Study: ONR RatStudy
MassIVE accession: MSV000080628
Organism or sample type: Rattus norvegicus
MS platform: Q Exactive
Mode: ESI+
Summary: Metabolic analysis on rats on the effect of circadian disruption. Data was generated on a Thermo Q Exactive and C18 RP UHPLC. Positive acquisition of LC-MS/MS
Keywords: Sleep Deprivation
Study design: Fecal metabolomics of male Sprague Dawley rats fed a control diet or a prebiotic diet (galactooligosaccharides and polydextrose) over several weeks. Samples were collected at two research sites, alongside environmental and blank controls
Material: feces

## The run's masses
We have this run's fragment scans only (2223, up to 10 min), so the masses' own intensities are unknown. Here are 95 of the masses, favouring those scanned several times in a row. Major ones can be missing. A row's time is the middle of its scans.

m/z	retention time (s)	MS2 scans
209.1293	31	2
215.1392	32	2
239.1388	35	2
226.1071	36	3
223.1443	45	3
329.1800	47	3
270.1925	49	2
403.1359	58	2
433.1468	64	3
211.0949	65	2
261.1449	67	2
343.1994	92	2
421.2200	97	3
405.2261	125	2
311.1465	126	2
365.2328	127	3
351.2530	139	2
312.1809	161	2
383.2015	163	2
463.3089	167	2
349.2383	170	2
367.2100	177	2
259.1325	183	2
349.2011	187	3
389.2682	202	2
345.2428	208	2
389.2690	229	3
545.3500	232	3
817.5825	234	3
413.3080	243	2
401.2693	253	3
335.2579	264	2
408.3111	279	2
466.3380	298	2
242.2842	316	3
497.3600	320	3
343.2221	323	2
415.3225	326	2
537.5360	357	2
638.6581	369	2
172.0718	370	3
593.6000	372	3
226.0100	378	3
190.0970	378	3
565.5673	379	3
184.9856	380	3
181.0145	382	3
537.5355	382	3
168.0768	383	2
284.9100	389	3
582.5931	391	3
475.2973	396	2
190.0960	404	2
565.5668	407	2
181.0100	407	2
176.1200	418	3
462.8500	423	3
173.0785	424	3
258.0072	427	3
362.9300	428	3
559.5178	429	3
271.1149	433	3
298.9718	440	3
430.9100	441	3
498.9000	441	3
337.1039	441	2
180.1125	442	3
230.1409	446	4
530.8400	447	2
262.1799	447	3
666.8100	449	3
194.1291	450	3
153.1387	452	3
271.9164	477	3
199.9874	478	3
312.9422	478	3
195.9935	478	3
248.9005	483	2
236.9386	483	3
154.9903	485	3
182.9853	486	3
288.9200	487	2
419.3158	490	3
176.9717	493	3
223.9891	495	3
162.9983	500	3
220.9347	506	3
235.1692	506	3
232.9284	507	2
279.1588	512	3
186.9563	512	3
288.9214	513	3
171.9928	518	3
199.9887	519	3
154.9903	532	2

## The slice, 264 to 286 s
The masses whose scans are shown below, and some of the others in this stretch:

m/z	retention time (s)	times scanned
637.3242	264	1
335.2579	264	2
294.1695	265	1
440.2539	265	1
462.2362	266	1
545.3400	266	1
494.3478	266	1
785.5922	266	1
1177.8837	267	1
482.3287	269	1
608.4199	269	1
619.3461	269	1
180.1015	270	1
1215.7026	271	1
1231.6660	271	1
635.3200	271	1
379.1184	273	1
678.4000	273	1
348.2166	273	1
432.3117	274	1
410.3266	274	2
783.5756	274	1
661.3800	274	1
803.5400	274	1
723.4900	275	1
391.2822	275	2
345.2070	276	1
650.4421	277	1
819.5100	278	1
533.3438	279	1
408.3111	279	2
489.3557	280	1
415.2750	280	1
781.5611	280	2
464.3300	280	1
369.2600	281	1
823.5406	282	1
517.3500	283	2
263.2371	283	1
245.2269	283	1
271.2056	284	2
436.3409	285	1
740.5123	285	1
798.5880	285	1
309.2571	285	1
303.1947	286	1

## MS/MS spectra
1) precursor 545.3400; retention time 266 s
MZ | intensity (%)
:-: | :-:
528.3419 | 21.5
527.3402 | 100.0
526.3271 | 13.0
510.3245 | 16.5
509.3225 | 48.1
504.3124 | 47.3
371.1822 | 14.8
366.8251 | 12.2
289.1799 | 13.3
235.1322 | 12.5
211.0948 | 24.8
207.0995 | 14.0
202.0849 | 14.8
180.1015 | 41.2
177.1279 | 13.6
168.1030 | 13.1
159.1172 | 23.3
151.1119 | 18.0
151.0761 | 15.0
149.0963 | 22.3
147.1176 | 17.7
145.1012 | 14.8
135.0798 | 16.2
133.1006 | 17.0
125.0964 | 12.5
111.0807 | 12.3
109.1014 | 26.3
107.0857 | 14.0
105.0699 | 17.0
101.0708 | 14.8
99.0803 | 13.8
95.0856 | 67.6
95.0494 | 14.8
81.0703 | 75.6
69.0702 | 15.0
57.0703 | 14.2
Small ions: 168.1030 C9H14NO2+, 159.1172 C12H15+, 147.1176 C11H15+, 145.1012 C11H13+, 133.1006 C10H13+, 109.1014 C8H13+, 107.0857 C8H11+, 105.0699 C8H9+, 101.0708 C4H9N2O+, 95.0856 C7H11+, 81.0703 C6H9+, 69.0702 C5H9+, 57.0703 C4H9+. Formula: undetermined. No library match.

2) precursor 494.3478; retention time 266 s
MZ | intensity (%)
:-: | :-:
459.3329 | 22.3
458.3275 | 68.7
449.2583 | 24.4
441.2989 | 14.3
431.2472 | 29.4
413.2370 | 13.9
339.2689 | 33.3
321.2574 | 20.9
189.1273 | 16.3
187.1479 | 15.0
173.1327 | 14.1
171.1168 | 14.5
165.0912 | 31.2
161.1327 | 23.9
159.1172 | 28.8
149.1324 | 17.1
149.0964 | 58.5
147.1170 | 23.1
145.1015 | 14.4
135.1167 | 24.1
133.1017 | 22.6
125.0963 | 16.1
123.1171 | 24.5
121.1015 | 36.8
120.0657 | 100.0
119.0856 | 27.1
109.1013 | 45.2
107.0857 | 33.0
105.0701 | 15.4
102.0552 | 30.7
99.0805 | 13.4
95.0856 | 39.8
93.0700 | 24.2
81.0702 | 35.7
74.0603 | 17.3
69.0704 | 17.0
[M+H]+ of C28H47NO6; probably Thr-UDCA, CC(O)C(NC(=O)CCC(C)C1CCC2C3C(O)CC4CC(O)CCC4(C)C3CCC12C)C(=O)O or a near isomer. Class: Steroids and steroid derivatives.
Peaks:
  m/z 69.0704 C5H9+
  m/z 74.0603 C3H8NO+
  m/z 81.0702 C6H9+
  m/z 93.0700 C7H9+
  m/z 95.0856 C7H11+
  m/z 99.0805 C6H11O+
  m/z 102.0552 C4H8NO2+
  m/z 105.0701 C8H9+
  m/z 107.0857 C8H11+
  m/z 109.1013 C8H13+
  m/z 119.0856 C9H11+
  m/z 120.0657 C4H10NO3+
  m/z 121.1015 C9H13+
  m/z 123.1171 C9H15+
  m/z 125.0963 C8H13O+
  m/z 133.1017 C10H13+
  m/z 135.1167 C10H15+
  m/z 145.1015 C11H13+
  m/z 147.1170 C11H15+
  m/z 149.0964 C10H13O+
  m/z 149.1324 C11H17+
  m/z 159.1172 C12H15+
  m/z 161.1327 C12H17+
  m/z 165.0912 C10H13O2+
  m/z 171.1168 C13H15+
  m/z 173.1327 C13H17+
  m/z 187.1479 C14H19+
  m/z 189.1273 C13H17O+
  m/z 441.2989 C28H41O4+ (2 H2O + NH3 lost)
  m/z 458.3275 C28H44NO4+ (2 H2O lost)

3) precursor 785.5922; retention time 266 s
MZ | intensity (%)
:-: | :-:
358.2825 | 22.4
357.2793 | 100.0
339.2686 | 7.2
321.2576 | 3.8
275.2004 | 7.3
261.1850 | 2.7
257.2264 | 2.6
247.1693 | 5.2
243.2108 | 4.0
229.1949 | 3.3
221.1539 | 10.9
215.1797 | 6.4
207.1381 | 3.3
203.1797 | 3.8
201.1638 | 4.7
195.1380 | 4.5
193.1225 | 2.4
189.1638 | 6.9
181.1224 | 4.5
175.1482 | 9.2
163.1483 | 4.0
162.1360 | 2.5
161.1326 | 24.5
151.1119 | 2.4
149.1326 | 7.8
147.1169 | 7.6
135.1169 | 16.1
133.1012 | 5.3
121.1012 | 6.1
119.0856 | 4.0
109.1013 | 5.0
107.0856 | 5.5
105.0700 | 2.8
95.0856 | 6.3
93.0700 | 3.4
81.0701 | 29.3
The ion is C48H81O8+. Class: Steroids and steroid derivatives.
Peaks:
  m/z 81.0701 C6H9+
  m/z 95.0856 C7H11+
  m/z 107.0856 C8H11+
  m/z 109.1013 C8H13+
  m/z 119.0856 C9H11+
  m/z 121.1012 C9H13+
  m/z 133.1012 C10H13+
  m/z 135.1169 C10H15+
  m/z 147.1169 C11H15+
  m/z 149.1326 C11H17+
  m/z 161.1326 C12H17+
  m/z 163.1483 C12H19+
  m/z 175.1482 C13H19+
  m/z 181.1224 C11H17O2+
  m/z 189.1638 C14H21+
  m/z 195.1380 C12H19O2+
  m/z 201.1638 C15H21+
  m/z 215.1797 C16H23+
  m/z 221.1539 C14H21O2+
  m/z 243.2108 C18H27+
  m/z 247.1693 C16H23O2+
  m/z 275.2004 C18H27O2+
  m/z 339.2686 C24H35O+
  m/z 357.2793 C24H37O2+

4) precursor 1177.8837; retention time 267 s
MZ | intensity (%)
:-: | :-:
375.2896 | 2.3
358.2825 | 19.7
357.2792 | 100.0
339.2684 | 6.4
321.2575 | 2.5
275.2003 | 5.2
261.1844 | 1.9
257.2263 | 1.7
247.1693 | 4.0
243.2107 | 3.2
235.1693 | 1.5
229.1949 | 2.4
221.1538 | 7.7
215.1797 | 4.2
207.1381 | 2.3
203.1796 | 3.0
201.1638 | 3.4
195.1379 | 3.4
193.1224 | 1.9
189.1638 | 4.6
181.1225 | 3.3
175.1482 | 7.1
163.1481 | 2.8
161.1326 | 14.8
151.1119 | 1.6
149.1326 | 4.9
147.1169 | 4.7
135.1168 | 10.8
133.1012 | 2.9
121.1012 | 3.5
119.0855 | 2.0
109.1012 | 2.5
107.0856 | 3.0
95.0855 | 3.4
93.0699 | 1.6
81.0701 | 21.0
Small ions: 161.1326 C12H17+, 135.1168 C10H15+, 81.0701 C6H9+. Formula: undetermined. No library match.

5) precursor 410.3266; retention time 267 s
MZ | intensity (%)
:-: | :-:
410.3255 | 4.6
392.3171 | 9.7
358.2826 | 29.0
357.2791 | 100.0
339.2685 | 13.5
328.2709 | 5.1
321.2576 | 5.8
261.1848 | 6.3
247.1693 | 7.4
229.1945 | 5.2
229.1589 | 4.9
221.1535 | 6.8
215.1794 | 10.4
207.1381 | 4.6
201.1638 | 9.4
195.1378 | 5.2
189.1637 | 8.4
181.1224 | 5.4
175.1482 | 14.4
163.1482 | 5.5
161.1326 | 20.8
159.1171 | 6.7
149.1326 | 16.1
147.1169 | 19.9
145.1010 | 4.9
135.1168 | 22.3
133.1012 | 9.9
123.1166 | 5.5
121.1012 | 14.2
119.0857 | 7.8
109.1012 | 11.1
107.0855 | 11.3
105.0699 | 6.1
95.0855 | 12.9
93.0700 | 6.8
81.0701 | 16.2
[M+NH4]+ of C24H40O4; probably Deoxycholic acid, CC(CCC(=O)O)C1CCC2C3CCC4CC(O)CCC4(C)C3CC(O)C12C or a near isomer. Class: Steroids and steroid derivatives.
Peaks:
  m/z 81.0701 C6H9+
  m/z 93.0700 C7H9+
  m/z 95.0855 C7H11+
  m/z 105.0699 C8H9+
  m/z 107.0855 C8H11+
  m/z 109.1012 C8H13+
  m/z 119.0857 C9H11+
  m/z 121.1012 C9H13+
  m/z 123.1166 C9H15+
  m/z 133.1012 C10H13+
  m/z 135.1168 C10H15+
  m/z 145.1010 C11H13+
  m/z 147.1169 C11H15+
  m/z 149.1326 C11H17+
  m/z 159.1171 C12H15+
  m/z 161.1326 C12H17+
  m/z 163.1482 C12H19+
  m/z 175.1482 C13H19+
  m/z 181.1224 C11H17O2+
  m/z 189.1637 C14H21+
  m/z 195.1378 C12H19O2+
  m/z 201.1638 C15H21+
  m/z 207.1381 C13H19O2+
  m/z 215.1794 C16H23+
  m/z 221.1535 C14H21O2+
  m/z 321.2576 C24H33+
  m/z 339.2685 C24H35O+
  m/z 357.2791 C24H37O2+ (2 H2O + NH3 lost)
  m/z 392.3171 C24H42NO3+ (H2O lost)
  m/z 410.3255 C24H44NO4+ precursor
Structure candidates for C24H40O4 [M+NH4]+, most likely first:
  Deoxycholic acid, CC(CCC(=O)O)C1CCC2C3CCC4CC(O)CCC4(C)C3CC(O)C12C 0.41
  Hyodeoxycholic acid, CC(CCC(=O)O)C1CCC2C3CC(O)C4CC(O)CCC4(C)C3CCC12C 0.08
  ChenoDeoxyCholic acid, CC(CCC(=O)O)C1CCC2C3C(O)CC4CC(O)CCC4(C)C3CCC12C 0.08
  CC(CCC(=O)O)C1CCC2C3CCC4CC(O)CCC4(C)C3C(O)CC12C 0.04
  11beta,12beta-Dihydroxy-5beta-cholan-24-oic Acid, CC(CCC(=O)O)C1CCC2C3CCC4CCCCC4(C)C3C(O)C(O)C12C 0.04
  other 0.35

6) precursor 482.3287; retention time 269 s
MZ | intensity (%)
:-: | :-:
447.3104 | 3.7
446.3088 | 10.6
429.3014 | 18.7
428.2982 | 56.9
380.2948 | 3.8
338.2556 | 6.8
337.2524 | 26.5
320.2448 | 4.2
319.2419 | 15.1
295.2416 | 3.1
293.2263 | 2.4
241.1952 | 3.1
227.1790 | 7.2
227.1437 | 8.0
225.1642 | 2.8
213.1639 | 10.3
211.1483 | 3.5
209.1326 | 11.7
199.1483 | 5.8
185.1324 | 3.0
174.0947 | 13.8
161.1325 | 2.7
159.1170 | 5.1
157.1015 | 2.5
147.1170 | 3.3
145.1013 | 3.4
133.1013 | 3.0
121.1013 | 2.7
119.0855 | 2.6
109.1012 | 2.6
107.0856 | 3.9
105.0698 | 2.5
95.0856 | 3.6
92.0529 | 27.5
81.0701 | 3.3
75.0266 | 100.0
C27H48NO4S+; most likely C27H47NO4S as [M+H]+. No structure assigned. Class: Steroids and steroid derivatives.
Peaks:
  m/z 75.0266 C3H7S+
  m/z 92.0529 C3H10NS+
  m/z 159.1170 C12H15+
  m/z 174.0947 C8H16NOS+
  m/z 199.1483 C15H19+
  m/z 209.1326 C16H17+
  m/z 213.1639 C16H21+
  m/z 227.1437 C16H19O+
  m/z 227.1790 C17H23+
  m/z 319.2419 C24H31+
  m/z 337.2524 C24H33O+
  m/z 428.2982 C27H42NOS+ (3 H2O lost)
  m/z 446.3088 C27H44NO2S+ (2 H2O lost)
Structure candidates for C27H47NO4S [M+H]+, most likely first:
  CSCCNC(=O)CCC(C)C1CCC2C3C(O)CC4CC(O)CCC4(C)C3CC(O)C12C 0.45
  CSCCNC(=O)CCC(C)C1CCC2C3C(O)C(O)C4CC(O)CCC4(C)C3CCC12C 0.14
  CSCCNC(=O)CCC(C)C1C(O)CC2C3C(O)CC4CC(O)CCC4(C)C3CCC21C (in silico) 0.03
  other 0.38

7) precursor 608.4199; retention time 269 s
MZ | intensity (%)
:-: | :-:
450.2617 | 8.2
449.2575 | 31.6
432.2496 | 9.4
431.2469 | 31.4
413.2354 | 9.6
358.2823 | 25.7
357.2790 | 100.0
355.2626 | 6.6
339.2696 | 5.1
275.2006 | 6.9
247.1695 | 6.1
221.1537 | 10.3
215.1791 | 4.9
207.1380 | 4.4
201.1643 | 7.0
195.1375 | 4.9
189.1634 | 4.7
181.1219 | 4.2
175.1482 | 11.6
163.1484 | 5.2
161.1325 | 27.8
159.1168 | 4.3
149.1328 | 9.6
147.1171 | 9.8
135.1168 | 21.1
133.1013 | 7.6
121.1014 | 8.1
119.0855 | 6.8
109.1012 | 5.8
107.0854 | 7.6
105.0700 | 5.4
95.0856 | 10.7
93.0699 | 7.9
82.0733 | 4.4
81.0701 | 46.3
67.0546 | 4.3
Small ions: 163.1484 C12H19+, 161.1325 C12H17+, 149.1328 C11H17+, 147.1171 C11H15+, 135.1168 C10H15+, 133.1013 C10H13+, 121.1014 C9H13+, 119.0855 C9H11+, 109.1012 C8H13+, 107.0854 C8H11+, 105.0700 C8H9+, 95.0856 C7H11+, 93.0699 C7H9+, 81.0701 C6H9+. Formula: undetermined. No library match.

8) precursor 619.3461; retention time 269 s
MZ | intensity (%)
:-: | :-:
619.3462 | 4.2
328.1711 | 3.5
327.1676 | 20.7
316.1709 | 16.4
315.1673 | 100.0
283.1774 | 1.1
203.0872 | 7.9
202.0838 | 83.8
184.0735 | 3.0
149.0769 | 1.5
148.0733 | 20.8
[M+Na]+ of C33H48N4O6, probably Stercobilinogen, CCC1C(=O)NC(Cc2[nH]c(Cc3[nH]c(CC4NC(=O)C(C)C4CC)c(C)c3CCC(=O)O)c(CCC(=O)O)c2C)C1C.
Peaks:
  m/z 148.0733 C7H11NNaO+
  m/z 202.0838 C10H13NNaO2+
  m/z 619.3462 C33H48N4NaO6+ precursor
Structure candidates for C33H48N4O6 [M+Na]+, most likely first:
  Stercobilinogen, CCC1C(=O)NC(Cc2[nH]c(Cc3[nH]c(CC4NC(=O)C(C)C4CC)c(C)c3CCC(=O)O)c(CCC(=O)O)c2C)C1C 0.77
  other 0.23

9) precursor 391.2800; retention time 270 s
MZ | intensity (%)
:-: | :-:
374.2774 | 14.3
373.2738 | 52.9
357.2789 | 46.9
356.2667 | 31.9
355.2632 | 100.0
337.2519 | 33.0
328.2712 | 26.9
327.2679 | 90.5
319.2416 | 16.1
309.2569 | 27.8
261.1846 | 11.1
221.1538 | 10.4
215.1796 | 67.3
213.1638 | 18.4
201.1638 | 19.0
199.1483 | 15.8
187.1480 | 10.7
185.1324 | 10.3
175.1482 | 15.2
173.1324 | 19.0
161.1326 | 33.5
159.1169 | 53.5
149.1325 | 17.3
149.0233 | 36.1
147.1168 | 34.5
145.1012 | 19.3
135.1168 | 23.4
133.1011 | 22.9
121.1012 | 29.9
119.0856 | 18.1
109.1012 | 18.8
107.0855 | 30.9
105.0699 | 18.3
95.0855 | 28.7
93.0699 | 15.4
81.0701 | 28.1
Small ions: 173.1324 C13H17+, 161.1326 C12H17+, 159.1169 C12H15+, 149.1325 C11H17+, 147.1168 C11H15+, 145.1012 C11H13+, 135.1168 C10H15+, 133.1011 C10H13+, 121.1012 C9H13+, 119.0856 C9H11+, 109.1012 C8H13+, 107.0855 C8H11+, 105.0699 C8H9+, 95.0855 C7H11+, 93.0699 C7H9+, 81.0701 C6H9+. Formula: undetermined. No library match.

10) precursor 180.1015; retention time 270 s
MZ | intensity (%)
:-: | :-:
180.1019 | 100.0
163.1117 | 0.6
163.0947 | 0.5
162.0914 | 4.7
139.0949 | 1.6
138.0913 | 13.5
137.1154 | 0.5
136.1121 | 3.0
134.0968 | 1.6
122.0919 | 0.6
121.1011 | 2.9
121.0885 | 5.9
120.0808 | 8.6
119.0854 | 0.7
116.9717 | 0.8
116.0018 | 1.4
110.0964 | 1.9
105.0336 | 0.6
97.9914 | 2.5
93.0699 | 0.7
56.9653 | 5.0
The ion is C10H14NO2+.
Peaks:
  m/z 93.0699 C7H9+ (C3H5NO2 lost)
  m/z 105.0336 C7H5O+ (C3H9NO lost)
  m/z 110.0964 C7H12N+ (C3H2O2 lost)
  m/z 119.0854 C9H11+ (CH3NO2 lost)
  m/z 120.0808 C8H10N+ (C2H4O2 lost)
  m/z 121.0885 C8H11N+•
  m/z 121.1011 C9H13+ (CHNO2 lost)
  m/z 134.0968 C9H12N+ (CH2O2 lost)
  m/z 136.1121 C9H14N+ (CO2 lost)
  m/z 138.0913 C8H12NO+ (C2H2O lost)
  m/z 162.0914 C10H12NO+ (H2O lost)
  m/z 180.1019 C10H14NO2+ precursor

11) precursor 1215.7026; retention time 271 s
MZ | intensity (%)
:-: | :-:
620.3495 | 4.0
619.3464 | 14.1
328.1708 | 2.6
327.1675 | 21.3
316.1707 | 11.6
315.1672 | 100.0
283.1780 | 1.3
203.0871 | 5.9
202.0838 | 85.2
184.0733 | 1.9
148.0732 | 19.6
Elutes with scan 8, and together they fit one molecule, C33H48N4O6, as [M+Na]+ there and [2M+Na]+ here. The ion is then C66H96N8NaO12+.
Peaks:
  m/z 148.0732 C7H11NNaO+

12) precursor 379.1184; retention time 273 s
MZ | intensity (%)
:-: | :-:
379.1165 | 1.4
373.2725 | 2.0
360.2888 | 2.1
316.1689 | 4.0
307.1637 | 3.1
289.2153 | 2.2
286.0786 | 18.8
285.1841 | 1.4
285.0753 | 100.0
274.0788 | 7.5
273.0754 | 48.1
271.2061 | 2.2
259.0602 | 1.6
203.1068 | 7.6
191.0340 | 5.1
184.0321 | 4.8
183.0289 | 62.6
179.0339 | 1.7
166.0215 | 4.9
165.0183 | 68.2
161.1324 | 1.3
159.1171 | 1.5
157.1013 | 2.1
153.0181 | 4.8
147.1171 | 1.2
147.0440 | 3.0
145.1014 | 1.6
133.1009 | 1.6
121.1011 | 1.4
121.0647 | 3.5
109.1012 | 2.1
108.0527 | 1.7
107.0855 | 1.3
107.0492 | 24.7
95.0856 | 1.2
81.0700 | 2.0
C22H19O6+; most likely C22H18O6 as [M+H]+. No structure assigned. Class: Diarylheptanoids.
Peaks:
  m/z 107.0492 C7H7O+
  m/z 153.0181 C7H5O4+
  m/z 165.0183 C8H5O4+
  m/z 183.0289 C8H7O5+
  m/z 191.0340 C10H7O4+
  m/z 273.0754 C15H13O5+
  m/z 285.0753 C16H13O5+ (C6H6O lost)
  m/z 379.1165 C22H19O6+ precursor
Structure candidates for C22H18O6 [M+H]+, most likely first:
  Phelligrin A, O=C1CC(c2ccc(O)cc2)Oc2cc(O)c(Cc3ccccc3O)c(O)c21 0.13
  O=C1CC(c2ccc(O)cc2)Oc2c(Cc3ccccc3O)c(O)cc(O)c21 (in silico) 0.04
  other 0.83

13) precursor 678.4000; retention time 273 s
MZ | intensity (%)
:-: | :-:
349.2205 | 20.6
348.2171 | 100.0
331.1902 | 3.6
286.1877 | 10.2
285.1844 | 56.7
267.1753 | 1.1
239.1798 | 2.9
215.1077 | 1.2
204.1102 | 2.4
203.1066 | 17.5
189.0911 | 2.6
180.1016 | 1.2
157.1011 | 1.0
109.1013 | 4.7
Ion formula probably C40H56NO8+. This ion alone may not settle the call.
Peaks:
  m/z 109.1013 C8H13+
  m/z 203.1066 C13H15O2+
  m/z 285.1844 C19H25O2+
  m/z 348.2171 C20H30NO4+

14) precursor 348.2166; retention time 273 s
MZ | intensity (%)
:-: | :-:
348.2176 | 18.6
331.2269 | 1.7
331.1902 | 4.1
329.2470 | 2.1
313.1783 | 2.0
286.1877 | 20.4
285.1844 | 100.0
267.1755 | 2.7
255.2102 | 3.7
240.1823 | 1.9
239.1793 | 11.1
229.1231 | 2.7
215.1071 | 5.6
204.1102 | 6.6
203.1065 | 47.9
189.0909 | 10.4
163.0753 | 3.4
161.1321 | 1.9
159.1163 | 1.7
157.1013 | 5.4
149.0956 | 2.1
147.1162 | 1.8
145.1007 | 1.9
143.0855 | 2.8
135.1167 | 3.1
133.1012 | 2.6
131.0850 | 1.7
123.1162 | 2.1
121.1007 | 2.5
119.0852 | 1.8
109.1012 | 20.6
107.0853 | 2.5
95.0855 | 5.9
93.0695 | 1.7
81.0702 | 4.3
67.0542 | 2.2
C20H30NO4+; most likely C20H26O4 as [M+NH4]+. No structure assigned. Class: Prenol lipids.
Peaks:
  m/z 81.0702 C6H9+
  m/z 95.0855 C7H11+
  m/z 109.1012 C8H13+
  m/z 157.1013 C12H13+
  m/z 189.0909 C12H13O2+
  m/z 203.1065 C13H15O2+
  m/z 215.1071 C14H15O2+
  m/z 239.1793 C18H23+
  m/z 285.1844 C19H25O2+ (CH5NO2 lost)
  m/z 331.1902 C20H27O4+ (NH3 lost)
  m/z 348.2176 C20H30NO4+ precursor
Structure candidates for C20H26O4 [M+NH4]+, most likely first:
  CC(C(=O)O)c1ccc2c(c1)CCC1C(C)(C(=O)O)CCCC21C 0.36
  other 0.64

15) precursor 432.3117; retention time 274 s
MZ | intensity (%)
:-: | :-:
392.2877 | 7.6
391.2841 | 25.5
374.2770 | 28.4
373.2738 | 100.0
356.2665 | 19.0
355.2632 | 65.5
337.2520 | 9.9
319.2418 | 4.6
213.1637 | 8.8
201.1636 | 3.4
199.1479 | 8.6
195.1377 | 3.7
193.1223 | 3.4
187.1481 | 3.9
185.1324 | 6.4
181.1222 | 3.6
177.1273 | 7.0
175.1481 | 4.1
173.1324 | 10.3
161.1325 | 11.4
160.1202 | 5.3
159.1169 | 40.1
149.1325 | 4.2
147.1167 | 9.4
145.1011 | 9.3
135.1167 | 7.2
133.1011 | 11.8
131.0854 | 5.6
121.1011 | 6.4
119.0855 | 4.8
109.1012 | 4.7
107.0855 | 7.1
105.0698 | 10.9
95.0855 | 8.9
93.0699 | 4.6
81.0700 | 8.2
C26H42NO4+; most likely C26H38O4 as [M+NH4]+. No structure assigned. A better scan would help confirm this.
Peaks:
  m/z 81.0700 C6H9+
  m/z 93.0699 C7H9+
  m/z 95.0855 C7H11+
  m/z 105.0698 C8H9+
  m/z 107.0855 C8H11+
  m/z 109.1012 C8H13+
  m/z 119.0855 C9H11+
  m/z 121.1011 C9H13+
  m/z 131.0854 C10H11+
  m/z 133.1011 C10H13+
  m/z 135.1167 C10H15+
  m/z 145.1011 C11H13+
  m/z 147.1167 C11H15+
  m/z 149.1325 C11H17+
  m/z 159.1169 C12H15+
  m/z 161.1325 C12H17+
  m/z 173.1324 C13H17+
  m/z 175.1481 C13H19+
  m/z 177.1273 C12H17O+
  m/z 185.1324 C14H17+
  m/z 199.1479 C15H19+
  m/z 213.1637 C16H21+
  m/z 319.2418 C24H31+
  m/z 337.2520 C24H33O+
  m/z 355.2632 C24H35O2+ (C2H7NO2 lost)
  m/z 373.2738 C24H37O3+ (C2H5NO lost)
  m/z 391.2841 C24H39O4+ (C2H3N lost)

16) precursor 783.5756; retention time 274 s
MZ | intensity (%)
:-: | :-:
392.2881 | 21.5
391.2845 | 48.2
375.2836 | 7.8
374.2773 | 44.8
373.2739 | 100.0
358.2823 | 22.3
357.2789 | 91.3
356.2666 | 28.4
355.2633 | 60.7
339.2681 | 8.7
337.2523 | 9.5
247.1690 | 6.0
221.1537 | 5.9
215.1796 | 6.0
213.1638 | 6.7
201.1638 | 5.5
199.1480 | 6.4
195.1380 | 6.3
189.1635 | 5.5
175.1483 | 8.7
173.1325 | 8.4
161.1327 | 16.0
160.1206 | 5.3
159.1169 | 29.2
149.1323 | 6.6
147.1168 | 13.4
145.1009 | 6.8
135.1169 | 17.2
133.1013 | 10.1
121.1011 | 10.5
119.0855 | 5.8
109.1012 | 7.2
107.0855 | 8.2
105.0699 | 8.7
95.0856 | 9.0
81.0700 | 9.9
Ion formula probably C48H79O8+. A better scan would help confirm this.
Peaks:
  m/z 81.0700 C6H9+
  m/z 95.0856 C7H11+
  m/z 105.0699 C8H9+
  m/z 107.0855 C8H11+
  m/z 109.1012 C8H13+
  m/z 119.0855 C9H11+
  m/z 121.1011 C9H13+
  m/z 133.1013 C10H13+
  m/z 135.1169 C10H15+
  m/z 145.1009 C11H13+
  m/z 147.1168 C11H15+
  m/z 149.1323 C11H17+
  m/z 159.1169 C12H15+
  m/z 161.1327 C12H17+
  m/z 173.1325 C13H17+
  m/z 175.1483 C13H19+
  m/z 189.1635 C14H21+
  m/z 195.1380 C12H19O2+
  m/z 199.1480 C15H19+
  m/z 201.1638 C15H21+
  m/z 213.1638 C16H21+
  m/z 215.1796 C16H23+
  m/z 221.1537 C14H21O2+
  m/z 247.1690 C16H23O2+
  m/z 337.2523 C24H33O+
  m/z 339.2681 C24H35O+
  m/z 355.2633 C24H35O2+
  m/z 357.2789 C24H37O2+
  m/z 373.2739 C24H37O3+
  m/z 391.2845 C24H39O4+

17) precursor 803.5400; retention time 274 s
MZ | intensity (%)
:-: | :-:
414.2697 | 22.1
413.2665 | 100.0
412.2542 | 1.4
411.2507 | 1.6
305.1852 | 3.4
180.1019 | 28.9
The ion is C48H76NaO8+.

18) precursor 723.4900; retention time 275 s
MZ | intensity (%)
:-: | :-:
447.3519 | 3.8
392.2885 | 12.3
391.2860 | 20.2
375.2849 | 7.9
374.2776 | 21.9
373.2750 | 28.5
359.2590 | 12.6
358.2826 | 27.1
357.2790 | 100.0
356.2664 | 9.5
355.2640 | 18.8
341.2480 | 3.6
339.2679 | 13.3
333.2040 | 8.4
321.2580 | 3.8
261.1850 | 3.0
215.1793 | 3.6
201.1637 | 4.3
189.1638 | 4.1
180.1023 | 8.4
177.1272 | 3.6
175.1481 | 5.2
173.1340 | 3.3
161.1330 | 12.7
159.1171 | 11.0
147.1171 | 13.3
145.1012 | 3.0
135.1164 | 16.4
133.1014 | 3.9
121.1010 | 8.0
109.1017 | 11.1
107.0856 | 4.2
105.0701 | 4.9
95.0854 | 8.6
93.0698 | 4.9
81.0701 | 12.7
Small ions: 161.1330 C12H17+, 159.1171 C12H15+, 147.1171 C11H15+, 135.1164 C10H15+, 121.1010 C9H13+, 109.1017 C8H13+, 95.0854 C7H11+, 81.0701 C6H9+. Formula: undetermined. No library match.

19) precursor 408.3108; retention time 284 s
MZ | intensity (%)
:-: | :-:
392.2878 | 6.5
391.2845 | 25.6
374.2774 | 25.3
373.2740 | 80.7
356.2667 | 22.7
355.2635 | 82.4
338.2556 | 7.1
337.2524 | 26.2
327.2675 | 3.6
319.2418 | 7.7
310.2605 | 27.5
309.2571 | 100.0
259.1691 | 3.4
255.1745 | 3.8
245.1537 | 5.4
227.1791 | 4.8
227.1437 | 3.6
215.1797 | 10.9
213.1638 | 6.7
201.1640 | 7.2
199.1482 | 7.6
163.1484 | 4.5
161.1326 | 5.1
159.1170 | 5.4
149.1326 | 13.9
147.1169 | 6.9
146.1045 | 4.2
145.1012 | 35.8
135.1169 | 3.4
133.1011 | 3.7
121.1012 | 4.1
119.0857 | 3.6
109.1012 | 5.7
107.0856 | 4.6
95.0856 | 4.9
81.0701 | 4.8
Tentative: 12-Ketolithocholic acid (C24H38O4, [M+NH4]+), CC(CCC(=O)O)C1CCC2C3CCC4CC(O)CCC4(C)C3CC(=O)C12C, or a close isomer.
Peaks:
  m/z 81.0701 C6H9+
  m/z 95.0856 C7H11+
  m/z 107.0856 C8H11+
  m/z 109.1012 C8H13+
  m/z 119.0857 C9H11+
  m/z 121.1012 C9H13+
  m/z 133.1011 C10H13+
  m/z 135.1169 C10H15+
  m/z 145.1012 C11H13+
  m/z 147.1169 C11H15+
  m/z 149.1326 C11H17+
  m/z 159.1170 C12H15+
  m/z 161.1326 C12H17+
  m/z 163.1484 C12H19+
  m/z 199.1482 C15H19+
  m/z 201.1640 C15H21+
  m/z 213.1638 C16H21+
  m/z 215.1797 C16H23+
  m/z 309.2571 C23H33+
  m/z 337.2524 C24H33O+
  m/z 355.2635 C24H35O2+ (2 H2O + NH3 lost)
  m/z 373.2740 C24H37O3+ (H2O + NH3 lost)
  m/z 391.2845 C24H39O4+ (NH3 lost)

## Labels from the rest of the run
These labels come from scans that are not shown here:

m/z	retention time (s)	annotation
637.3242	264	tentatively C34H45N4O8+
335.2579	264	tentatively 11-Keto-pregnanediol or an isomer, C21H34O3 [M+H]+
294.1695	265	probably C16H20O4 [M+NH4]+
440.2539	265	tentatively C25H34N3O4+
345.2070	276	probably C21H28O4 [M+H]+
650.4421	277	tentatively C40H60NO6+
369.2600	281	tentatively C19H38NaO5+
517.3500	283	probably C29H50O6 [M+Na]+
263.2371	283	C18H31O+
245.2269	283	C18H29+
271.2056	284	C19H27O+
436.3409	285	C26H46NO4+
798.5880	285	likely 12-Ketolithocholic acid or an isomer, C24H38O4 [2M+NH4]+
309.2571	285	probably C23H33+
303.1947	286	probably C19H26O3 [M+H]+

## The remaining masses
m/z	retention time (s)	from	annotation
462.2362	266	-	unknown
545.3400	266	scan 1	unknown
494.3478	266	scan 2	likely Thr-UDCA or an isomer, C28H47NO6 [M+H]+
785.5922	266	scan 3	C48H81O8+
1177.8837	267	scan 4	unknown
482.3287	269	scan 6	probably C27H47NO4S [M+H]+
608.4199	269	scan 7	unknown
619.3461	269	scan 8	likely Stercobilinogen, C33H48N4O6 [M+Na]+
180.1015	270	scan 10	C10H14NO2+
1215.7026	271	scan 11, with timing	probably [2M+Na]+ of the molecule that gives 619.3461 (likely Stercobilinogen)
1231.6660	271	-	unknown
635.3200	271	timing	probably [M+K]+ of the molecule that gives 619.3461 (likely Stercobilinogen)
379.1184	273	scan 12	probably C22H18O6 [M+H]+
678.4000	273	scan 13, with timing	probably [2M+NH4]+ of the molecule that gives 348.2166 (C20H26O4)
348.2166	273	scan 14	probably C20H26O4 [M+NH4]+
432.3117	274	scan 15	probably C26H38O4 [M+NH4]+
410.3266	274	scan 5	likely Deoxycholic acid or an isomer, C24H40O4 [M+NH4]+
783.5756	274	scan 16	tentatively C48H79O8+
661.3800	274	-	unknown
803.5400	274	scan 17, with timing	probably [2M+Na]+ of the molecule that gives 408.3111 (tentatively 12-Ketolithocholic acid or an isomer)
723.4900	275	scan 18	unknown
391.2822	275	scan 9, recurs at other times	unknown (perhaps background, or a peak's tail)
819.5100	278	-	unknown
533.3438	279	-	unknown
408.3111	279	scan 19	tentatively 12-Ketolithocholic acid or an isomer, C24H38O4 [M+NH4]+
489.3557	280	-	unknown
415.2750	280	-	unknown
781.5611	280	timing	probably [2M+H]+ of the molecule that gives 798.5880 (likely 12-Ketolithocholic acid or an isomer)
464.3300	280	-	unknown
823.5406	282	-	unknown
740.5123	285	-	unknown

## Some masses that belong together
- At 269 s, 3 masses probably come from one molecule, likely Stercobilinogen (C33H48N4O6): 619.3461 [M+Na]+, 635.3200 [M+K]+ and 1215.7026 [2M+Na]+.
- At 273 s, 2 masses probably come from one molecule, C20H26O4: 348.2166 [M+NH4]+ and 678.4000 [2M+NH4]+.
- At 279 s, 2 masses probably come from one molecule, tentatively 12-Ketolithocholic acid or an isomer (C24H38O4): 408.3111 [M+NH4]+ and 803.5400 [2M+Na]+.
- At 285 s, 2 masses probably come from one molecule, likely 12-Ketolithocholic acid or an isomer (C24H38O4): 798.5880 [2M+NH4]+ and 781.5611 [2M+H]+.